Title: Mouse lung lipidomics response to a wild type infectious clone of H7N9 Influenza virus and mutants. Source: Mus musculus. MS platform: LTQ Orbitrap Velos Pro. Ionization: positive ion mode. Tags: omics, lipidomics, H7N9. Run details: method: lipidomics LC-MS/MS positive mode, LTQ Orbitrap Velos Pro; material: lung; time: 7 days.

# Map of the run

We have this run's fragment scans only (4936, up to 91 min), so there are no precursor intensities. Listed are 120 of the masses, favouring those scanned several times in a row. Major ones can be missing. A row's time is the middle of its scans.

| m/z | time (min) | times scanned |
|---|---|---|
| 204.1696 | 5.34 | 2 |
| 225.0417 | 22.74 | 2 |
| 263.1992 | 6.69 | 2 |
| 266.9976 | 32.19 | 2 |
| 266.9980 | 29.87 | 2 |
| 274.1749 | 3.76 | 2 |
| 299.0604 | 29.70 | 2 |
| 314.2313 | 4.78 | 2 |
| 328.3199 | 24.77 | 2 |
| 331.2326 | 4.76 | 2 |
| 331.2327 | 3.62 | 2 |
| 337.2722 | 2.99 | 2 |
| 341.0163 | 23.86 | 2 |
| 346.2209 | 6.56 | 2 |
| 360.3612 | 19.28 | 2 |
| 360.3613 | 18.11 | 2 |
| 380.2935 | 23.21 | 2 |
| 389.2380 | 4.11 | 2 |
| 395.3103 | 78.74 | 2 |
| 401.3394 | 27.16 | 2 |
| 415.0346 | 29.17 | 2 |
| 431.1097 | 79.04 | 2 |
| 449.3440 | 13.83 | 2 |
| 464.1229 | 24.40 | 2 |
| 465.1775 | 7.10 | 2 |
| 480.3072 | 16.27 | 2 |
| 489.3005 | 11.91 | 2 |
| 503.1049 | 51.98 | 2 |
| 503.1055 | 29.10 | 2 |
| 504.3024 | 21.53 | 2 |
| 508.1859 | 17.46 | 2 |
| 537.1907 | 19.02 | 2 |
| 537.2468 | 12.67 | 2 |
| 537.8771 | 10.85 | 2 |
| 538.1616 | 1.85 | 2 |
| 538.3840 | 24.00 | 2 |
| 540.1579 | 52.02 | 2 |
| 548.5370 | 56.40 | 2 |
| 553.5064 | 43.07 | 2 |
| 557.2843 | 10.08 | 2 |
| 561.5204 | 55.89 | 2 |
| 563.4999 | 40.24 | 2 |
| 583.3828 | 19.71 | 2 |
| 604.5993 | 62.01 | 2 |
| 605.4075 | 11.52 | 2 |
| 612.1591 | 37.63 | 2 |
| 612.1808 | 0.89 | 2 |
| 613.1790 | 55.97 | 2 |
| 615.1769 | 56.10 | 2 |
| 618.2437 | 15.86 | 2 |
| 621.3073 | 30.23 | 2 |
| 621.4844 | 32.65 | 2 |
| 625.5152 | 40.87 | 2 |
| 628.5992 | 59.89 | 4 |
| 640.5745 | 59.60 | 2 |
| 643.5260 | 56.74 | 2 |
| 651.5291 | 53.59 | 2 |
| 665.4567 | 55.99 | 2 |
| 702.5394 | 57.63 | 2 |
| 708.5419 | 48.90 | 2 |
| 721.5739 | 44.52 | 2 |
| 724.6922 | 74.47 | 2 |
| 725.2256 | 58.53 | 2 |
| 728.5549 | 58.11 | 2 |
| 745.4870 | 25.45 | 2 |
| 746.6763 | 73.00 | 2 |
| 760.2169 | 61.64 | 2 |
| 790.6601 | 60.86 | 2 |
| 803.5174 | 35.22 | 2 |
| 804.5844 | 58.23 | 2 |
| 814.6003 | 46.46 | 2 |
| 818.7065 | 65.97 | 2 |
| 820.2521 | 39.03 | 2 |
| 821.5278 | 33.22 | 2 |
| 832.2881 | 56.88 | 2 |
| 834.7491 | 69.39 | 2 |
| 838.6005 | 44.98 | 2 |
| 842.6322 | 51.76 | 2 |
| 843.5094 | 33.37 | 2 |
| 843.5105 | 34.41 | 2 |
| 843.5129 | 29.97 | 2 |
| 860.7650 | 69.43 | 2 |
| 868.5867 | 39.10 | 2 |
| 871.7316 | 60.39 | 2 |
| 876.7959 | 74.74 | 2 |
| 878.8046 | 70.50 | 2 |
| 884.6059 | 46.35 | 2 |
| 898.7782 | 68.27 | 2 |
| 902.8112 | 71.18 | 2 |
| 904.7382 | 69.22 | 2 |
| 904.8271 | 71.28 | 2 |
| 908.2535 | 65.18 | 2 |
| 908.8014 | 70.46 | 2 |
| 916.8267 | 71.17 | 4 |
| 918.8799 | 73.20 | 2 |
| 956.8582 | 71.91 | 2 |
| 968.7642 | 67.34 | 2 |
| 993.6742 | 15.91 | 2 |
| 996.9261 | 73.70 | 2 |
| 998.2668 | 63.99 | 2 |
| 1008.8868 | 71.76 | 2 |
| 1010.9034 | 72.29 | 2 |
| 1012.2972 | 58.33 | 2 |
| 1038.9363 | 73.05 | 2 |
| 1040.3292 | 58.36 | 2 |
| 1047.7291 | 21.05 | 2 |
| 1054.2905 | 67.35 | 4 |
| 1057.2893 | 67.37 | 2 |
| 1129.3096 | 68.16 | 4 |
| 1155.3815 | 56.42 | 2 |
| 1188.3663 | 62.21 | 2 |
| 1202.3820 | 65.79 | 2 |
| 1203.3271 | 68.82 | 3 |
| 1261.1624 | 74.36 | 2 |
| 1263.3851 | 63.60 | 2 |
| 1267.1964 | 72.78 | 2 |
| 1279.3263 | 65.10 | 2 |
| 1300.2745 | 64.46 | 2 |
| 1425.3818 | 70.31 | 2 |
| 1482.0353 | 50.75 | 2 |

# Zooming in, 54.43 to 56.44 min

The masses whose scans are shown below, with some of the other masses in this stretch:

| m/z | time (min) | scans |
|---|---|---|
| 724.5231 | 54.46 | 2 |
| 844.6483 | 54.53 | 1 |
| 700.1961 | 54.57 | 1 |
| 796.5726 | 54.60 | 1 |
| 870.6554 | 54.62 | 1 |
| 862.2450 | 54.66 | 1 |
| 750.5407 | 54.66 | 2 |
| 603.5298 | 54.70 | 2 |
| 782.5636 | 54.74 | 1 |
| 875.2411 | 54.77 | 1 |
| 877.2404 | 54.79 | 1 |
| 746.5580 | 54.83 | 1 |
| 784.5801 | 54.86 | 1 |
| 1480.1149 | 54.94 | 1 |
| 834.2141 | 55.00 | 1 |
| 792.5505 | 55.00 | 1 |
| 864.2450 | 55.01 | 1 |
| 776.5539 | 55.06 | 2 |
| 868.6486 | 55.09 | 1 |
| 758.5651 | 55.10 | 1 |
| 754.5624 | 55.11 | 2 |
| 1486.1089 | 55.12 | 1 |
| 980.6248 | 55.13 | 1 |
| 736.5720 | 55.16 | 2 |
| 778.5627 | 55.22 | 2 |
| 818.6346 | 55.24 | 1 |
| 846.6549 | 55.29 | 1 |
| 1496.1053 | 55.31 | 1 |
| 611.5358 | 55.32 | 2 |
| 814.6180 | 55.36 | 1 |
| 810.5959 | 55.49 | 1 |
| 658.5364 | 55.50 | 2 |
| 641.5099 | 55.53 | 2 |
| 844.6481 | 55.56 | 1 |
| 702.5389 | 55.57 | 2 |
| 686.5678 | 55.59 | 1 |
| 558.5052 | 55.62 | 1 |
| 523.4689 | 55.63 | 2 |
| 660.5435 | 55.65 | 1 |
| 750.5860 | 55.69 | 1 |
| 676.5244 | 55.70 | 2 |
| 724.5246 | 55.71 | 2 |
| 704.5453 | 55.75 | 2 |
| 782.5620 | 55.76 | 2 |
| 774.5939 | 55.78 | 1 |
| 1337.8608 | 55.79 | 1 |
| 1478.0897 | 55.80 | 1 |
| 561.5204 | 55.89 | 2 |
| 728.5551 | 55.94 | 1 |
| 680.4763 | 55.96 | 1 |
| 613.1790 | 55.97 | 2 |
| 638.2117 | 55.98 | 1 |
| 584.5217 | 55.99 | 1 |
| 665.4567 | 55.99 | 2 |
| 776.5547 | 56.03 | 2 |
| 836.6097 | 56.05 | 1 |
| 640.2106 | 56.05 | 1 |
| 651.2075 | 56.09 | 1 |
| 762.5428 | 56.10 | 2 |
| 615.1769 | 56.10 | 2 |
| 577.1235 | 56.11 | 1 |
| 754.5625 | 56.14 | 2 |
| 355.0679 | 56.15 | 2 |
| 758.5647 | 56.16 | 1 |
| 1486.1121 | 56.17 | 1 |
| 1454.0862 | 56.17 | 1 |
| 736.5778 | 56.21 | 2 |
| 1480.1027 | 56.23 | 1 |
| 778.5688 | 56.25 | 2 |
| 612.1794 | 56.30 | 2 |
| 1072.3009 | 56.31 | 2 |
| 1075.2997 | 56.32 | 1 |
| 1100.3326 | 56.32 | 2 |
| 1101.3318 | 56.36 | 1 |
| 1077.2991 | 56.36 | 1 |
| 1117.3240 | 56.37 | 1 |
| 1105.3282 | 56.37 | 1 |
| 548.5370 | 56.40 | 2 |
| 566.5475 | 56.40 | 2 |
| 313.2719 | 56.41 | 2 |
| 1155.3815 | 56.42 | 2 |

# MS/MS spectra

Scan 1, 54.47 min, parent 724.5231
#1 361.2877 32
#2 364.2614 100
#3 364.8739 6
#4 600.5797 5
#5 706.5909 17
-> Ion formula probably C41H75NO7P+. Class: Glycerophospholipids.
Assigned peaks: 361.2877 = C27H37+

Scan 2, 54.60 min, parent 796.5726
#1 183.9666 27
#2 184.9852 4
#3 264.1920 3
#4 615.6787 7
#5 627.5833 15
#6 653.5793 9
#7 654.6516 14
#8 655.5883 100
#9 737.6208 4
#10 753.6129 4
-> Ion formula probably C45H81NO8P+. The selected precursor is its M+2 isotope peak.

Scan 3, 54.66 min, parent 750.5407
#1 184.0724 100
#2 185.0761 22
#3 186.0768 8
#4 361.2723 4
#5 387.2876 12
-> Ion formula probably C43H77NO7P+. Class: Glycerophospholipids.
Assigned peaks: 387.2876 = C25H39O3+ | 184.0724 = C5H15NO4P+

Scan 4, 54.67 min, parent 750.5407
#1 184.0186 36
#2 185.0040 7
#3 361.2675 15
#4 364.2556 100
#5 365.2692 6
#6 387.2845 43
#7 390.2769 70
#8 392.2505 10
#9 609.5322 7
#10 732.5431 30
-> Composition C43H77NO7P+; not identified further.

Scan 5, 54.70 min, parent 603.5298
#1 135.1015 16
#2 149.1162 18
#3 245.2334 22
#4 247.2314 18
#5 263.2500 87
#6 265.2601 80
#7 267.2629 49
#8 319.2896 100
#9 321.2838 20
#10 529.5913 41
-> Composition C39H71O4+; not identified further. This scan alone may not settle the call. Much of the strong signal is not assigned to this ion.

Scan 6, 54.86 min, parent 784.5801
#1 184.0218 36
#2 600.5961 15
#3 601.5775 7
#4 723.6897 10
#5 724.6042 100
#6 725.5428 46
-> Ion formula probably C44H83NO8P+. This scan alone may not settle the call.

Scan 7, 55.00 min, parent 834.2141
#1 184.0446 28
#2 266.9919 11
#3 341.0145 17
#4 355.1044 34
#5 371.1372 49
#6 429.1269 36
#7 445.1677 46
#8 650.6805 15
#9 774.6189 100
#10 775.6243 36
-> Reads as siloxane background ion. This scan alone may not settle the call.

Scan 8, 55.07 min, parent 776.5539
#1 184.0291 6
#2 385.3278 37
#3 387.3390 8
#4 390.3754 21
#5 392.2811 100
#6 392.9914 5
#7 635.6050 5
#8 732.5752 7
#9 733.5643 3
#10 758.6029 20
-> Composition C45H79NO7P+; not identified further. Class: Glycerophospholipids. This scan alone may not settle the call.

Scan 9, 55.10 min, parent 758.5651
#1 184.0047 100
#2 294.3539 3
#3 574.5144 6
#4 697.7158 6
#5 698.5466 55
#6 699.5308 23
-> Ion formula probably C42H81NO8P+.

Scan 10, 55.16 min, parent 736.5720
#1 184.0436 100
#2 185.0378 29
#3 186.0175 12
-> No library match. Candidate ion formulas, none certain: C40H84NO6P2+, score 0.34.

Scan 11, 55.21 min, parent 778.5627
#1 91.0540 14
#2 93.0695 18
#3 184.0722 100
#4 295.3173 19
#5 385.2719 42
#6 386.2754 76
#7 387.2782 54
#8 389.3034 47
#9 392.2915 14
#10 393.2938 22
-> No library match. Formula: undetermined. Low-mass fragments fit 93.0695 C7H9+, 91.0540 C7H7+.

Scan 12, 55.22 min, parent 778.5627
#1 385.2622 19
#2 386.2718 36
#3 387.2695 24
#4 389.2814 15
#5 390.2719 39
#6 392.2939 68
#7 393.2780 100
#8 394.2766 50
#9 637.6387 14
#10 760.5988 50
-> Ion formula probably C45H79NO7P+. The selected precursor is its M+2 isotope peak.

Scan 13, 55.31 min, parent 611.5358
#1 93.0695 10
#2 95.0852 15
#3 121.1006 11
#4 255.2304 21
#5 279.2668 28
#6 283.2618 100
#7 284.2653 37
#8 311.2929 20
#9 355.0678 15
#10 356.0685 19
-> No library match. Formula: undetermined. Low-mass fragments fit 121.1006 C9H13+, 95.0852 C7H11+, 93.0695 C7H9+.

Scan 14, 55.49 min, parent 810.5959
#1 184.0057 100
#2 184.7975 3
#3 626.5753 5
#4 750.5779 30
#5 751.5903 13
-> Likely formula C46H84NO8P ([M+H]+, ion C46H85NO8P+). This scan alone may not settle the call.
Assigned peaks: 750.5779 = C44H81NO6P+ (loss of C2H4O2)

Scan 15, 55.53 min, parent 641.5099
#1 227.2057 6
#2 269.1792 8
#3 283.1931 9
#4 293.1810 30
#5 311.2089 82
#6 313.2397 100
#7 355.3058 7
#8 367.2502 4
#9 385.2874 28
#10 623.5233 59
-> Composition C41H69O5+; not identified further. This scan alone may not settle the call. Much of the strong signal is not assigned to this ion.

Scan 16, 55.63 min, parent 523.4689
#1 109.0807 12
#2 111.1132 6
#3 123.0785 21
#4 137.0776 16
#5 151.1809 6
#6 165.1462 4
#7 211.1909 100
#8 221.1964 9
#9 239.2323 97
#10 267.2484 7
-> Composition C33H63O4+; not identified further. This scan alone may not settle the call. Much of the strong signal is not assigned to this ion.

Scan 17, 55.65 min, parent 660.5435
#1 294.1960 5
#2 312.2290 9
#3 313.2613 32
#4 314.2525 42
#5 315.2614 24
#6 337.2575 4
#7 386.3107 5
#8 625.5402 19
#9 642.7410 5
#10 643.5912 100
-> Ion formula probably C41H72NO5+. The selected precursor is its M+2 isotope peak.

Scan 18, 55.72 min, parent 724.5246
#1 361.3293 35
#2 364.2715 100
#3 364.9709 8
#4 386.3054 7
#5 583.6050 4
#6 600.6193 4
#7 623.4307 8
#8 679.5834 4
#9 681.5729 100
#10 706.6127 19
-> Ion formula probably C41H75NO7P+. Class: Glycerophospholipids. This scan alone may not settle the call.
Assigned peaks: 386.3054 = C25H40NO2+ | 361.3293 = C21H45O4+

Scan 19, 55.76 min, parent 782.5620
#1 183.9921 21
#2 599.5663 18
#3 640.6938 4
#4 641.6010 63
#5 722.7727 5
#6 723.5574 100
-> Composition C42H82NNaO8P+; not identified further. This scan alone may not settle the call.

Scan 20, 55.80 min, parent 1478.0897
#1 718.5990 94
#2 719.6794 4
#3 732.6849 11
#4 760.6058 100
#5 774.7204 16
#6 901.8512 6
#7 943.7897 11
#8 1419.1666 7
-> Ion formula probably C82H156N2NaO14P2+. This ion alone may not settle the call. Much of the strong signal is not assigned to this ion.

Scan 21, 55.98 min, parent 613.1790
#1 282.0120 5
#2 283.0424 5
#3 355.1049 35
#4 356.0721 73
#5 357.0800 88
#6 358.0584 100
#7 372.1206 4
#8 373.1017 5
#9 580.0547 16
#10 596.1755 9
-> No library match. Candidate ion formulas, none certain: C33H29N2O10+, score 0.18.

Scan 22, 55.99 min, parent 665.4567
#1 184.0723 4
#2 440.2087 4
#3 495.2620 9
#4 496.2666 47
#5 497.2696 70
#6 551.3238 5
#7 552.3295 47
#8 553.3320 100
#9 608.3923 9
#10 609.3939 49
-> Ion formula probably C42H64O4P+. The selected precursor is its M+2 isotope peak.

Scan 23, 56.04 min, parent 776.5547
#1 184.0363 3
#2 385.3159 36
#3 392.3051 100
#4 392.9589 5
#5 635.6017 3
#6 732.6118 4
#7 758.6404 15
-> Composition C45H79NO7P+; not identified further. Class: Glycerophospholipids. This scan alone may not settle the call.

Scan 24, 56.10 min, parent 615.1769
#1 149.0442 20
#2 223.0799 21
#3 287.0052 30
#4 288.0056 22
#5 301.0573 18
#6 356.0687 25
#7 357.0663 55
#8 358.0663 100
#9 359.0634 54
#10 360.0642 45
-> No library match. Candidate ion formulas, none certain: C27H32N2NaO13+, score 0.18.

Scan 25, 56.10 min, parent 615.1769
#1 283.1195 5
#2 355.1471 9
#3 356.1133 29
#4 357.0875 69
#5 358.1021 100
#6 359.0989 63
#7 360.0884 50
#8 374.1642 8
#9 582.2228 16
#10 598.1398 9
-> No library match. Candidate ion formulas, none certain: C27H32N2NaO13+, score 0.19.

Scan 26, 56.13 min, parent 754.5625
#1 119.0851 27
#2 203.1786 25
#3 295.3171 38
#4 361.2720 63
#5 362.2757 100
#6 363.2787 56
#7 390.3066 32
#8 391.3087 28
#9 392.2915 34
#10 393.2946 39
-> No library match. Formula: undetermined. Low-mass fragments fit 119.0851 C9H11+.

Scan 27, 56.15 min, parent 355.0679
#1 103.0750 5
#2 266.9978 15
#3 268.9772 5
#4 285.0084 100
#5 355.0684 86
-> Reads as siloxane background ion.

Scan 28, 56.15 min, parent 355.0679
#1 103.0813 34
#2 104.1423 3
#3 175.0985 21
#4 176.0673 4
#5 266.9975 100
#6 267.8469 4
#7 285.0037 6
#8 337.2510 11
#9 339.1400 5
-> Reads as siloxane background ion. This scan alone may not settle the call.

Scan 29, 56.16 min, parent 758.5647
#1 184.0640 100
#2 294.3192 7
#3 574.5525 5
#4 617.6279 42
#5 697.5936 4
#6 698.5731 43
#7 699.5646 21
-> Tentatively the lipid PC O-32:0;O (C40H82NO8P, [M+Na]+). This ion alone may not settle the call.
Assigned peaks: 699.5646 = C39H81NaO6P+ (loss of CHNO2)

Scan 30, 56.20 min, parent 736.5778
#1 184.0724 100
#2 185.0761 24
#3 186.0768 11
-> Tentatively the lipid PC O-32:0;O (C40H82NO8P, [M+H]+).
Assigned peaks: 184.0724 = C5H15NO4P+

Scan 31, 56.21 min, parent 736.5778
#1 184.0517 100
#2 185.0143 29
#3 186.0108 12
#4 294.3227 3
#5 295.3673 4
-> Tentatively the lipid PC O-32:0;O (C40H82NO8P, [M+H]+). This scan alone may not settle the call.

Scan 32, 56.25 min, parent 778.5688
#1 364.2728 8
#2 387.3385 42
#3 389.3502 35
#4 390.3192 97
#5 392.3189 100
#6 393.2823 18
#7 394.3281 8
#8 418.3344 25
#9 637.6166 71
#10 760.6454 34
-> Ion formula probably C45H81NO7P+. This scan alone may not settle the call.

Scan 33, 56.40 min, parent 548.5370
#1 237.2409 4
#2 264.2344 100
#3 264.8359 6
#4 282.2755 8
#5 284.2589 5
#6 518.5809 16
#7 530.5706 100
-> Composition C36H70NO2+; not identified further. This scan alone may not settle the call. Much of the strong signal is not assigned to this ion.

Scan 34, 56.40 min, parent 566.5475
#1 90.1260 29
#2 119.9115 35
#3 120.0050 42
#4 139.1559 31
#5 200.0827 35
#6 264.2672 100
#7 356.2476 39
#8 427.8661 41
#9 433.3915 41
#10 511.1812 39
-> Probably Cer 36:1;O2, C36H71NO3, as [M+H]+.

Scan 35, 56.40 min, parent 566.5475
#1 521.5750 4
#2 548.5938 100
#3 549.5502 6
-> Composition C36H72NO3+; not identified further. Much of the strong signal is not assigned to this ion.

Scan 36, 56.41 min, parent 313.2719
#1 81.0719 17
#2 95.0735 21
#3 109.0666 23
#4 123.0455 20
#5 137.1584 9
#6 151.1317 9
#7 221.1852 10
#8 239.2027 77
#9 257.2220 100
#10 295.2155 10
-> Composition C19H37O3+; not identified further. This scan alone may not settle the call. Much of the strong signal is not assigned to this ion.

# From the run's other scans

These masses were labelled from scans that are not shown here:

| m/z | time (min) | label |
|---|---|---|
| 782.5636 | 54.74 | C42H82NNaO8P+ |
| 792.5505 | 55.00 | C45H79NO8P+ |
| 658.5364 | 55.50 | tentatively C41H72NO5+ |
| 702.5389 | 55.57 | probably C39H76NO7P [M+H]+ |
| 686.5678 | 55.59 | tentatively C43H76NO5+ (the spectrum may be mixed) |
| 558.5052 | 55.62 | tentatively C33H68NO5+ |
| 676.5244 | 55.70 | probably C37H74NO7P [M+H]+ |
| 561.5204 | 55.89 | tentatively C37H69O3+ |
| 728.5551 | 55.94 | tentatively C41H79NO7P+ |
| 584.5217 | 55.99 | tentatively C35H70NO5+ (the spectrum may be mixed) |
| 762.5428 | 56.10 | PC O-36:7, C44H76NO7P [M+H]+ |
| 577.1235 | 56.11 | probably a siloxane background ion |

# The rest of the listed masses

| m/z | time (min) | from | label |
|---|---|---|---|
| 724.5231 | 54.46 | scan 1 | tentatively C41H75NO7P+ |
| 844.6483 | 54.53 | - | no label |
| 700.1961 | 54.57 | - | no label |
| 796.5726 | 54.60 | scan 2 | perhaps an isotope peak of C45H81NO8P+ |
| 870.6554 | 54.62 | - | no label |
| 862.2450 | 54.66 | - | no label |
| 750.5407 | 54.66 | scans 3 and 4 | tentatively C43H77NO7P+ |
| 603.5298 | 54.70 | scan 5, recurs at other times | probably C39H71O4+ (the spectrum may be mixed) (perhaps background, or a peak's tail) |
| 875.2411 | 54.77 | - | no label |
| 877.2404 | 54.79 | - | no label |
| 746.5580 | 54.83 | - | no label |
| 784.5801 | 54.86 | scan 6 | tentatively C44H83NO8P+ |
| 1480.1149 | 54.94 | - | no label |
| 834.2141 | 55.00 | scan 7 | probably a siloxane background ion |
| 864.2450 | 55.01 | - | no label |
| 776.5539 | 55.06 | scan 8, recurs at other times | probably C45H79NO7P+ (perhaps background, or a peak's tail) |
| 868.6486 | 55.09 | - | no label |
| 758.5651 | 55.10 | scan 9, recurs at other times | tentatively C42H81NO8P+ (perhaps background, or a peak's tail) |
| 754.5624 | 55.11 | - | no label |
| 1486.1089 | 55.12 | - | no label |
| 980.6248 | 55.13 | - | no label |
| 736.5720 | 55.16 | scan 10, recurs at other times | no label (perhaps background, or a peak's tail) |
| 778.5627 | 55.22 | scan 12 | perhaps an isotope peak of C45H79NO7P+ |
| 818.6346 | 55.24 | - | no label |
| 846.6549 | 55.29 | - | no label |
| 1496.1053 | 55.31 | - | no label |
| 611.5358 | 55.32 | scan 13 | no label |
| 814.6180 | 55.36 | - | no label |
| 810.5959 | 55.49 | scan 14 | probably C46H84NO8P [M+H]+ |
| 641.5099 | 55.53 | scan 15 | probably C41H69O5+ (the spectrum may be mixed) |
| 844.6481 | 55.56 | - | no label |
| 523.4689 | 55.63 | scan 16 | probably C33H63O4+ (the spectrum may be mixed) |
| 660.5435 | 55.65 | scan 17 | perhaps an isotope peak of C41H72NO5+ |
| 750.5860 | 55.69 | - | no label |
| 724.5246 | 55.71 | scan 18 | tentatively C41H75NO7P+ |
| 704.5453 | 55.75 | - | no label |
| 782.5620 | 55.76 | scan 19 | probably C42H82NNaO8P+ |
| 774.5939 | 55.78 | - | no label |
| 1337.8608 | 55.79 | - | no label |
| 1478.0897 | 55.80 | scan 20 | tentatively C82H156N2NaO14P2+ (the spectrum may be mixed) |
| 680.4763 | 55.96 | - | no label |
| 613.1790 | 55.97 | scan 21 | no label |
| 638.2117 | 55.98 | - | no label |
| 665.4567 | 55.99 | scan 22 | perhaps an isotope peak of C42H64O4P+ |
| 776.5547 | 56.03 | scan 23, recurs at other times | probably C45H79NO7P+ (perhaps background, or a peak's tail) |
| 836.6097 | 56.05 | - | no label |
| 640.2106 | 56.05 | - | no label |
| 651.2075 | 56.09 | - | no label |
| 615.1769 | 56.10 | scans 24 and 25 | no label |
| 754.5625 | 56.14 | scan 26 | no label |
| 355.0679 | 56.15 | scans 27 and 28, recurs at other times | probably a siloxane background ion (perhaps background, or a peak's tail) |
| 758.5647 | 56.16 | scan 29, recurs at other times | tentatively PC O-32:0;O, C40H82NO8P [M+Na]+ (perhaps background, or a peak's tail) |
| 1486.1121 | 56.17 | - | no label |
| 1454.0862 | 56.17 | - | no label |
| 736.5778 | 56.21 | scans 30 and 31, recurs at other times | tentatively PC O-32:0;O, C40H82NO8P [M+H]+ (perhaps background, or a peak's tail) |
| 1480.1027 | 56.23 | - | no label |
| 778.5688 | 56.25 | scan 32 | tentatively C45H81NO7P+ |
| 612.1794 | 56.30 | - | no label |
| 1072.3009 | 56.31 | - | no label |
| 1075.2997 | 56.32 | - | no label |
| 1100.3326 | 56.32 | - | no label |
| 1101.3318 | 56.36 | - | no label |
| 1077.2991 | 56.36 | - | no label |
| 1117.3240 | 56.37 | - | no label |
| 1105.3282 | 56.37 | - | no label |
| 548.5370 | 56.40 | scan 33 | probably C36H70NO2+ (the spectrum may be mixed) |
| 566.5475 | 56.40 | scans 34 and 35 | likely Cer 36:1;O2, C36H71NO3 [M+H]+ |
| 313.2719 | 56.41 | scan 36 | probably C19H37O3+ (the spectrum may be mixed) |
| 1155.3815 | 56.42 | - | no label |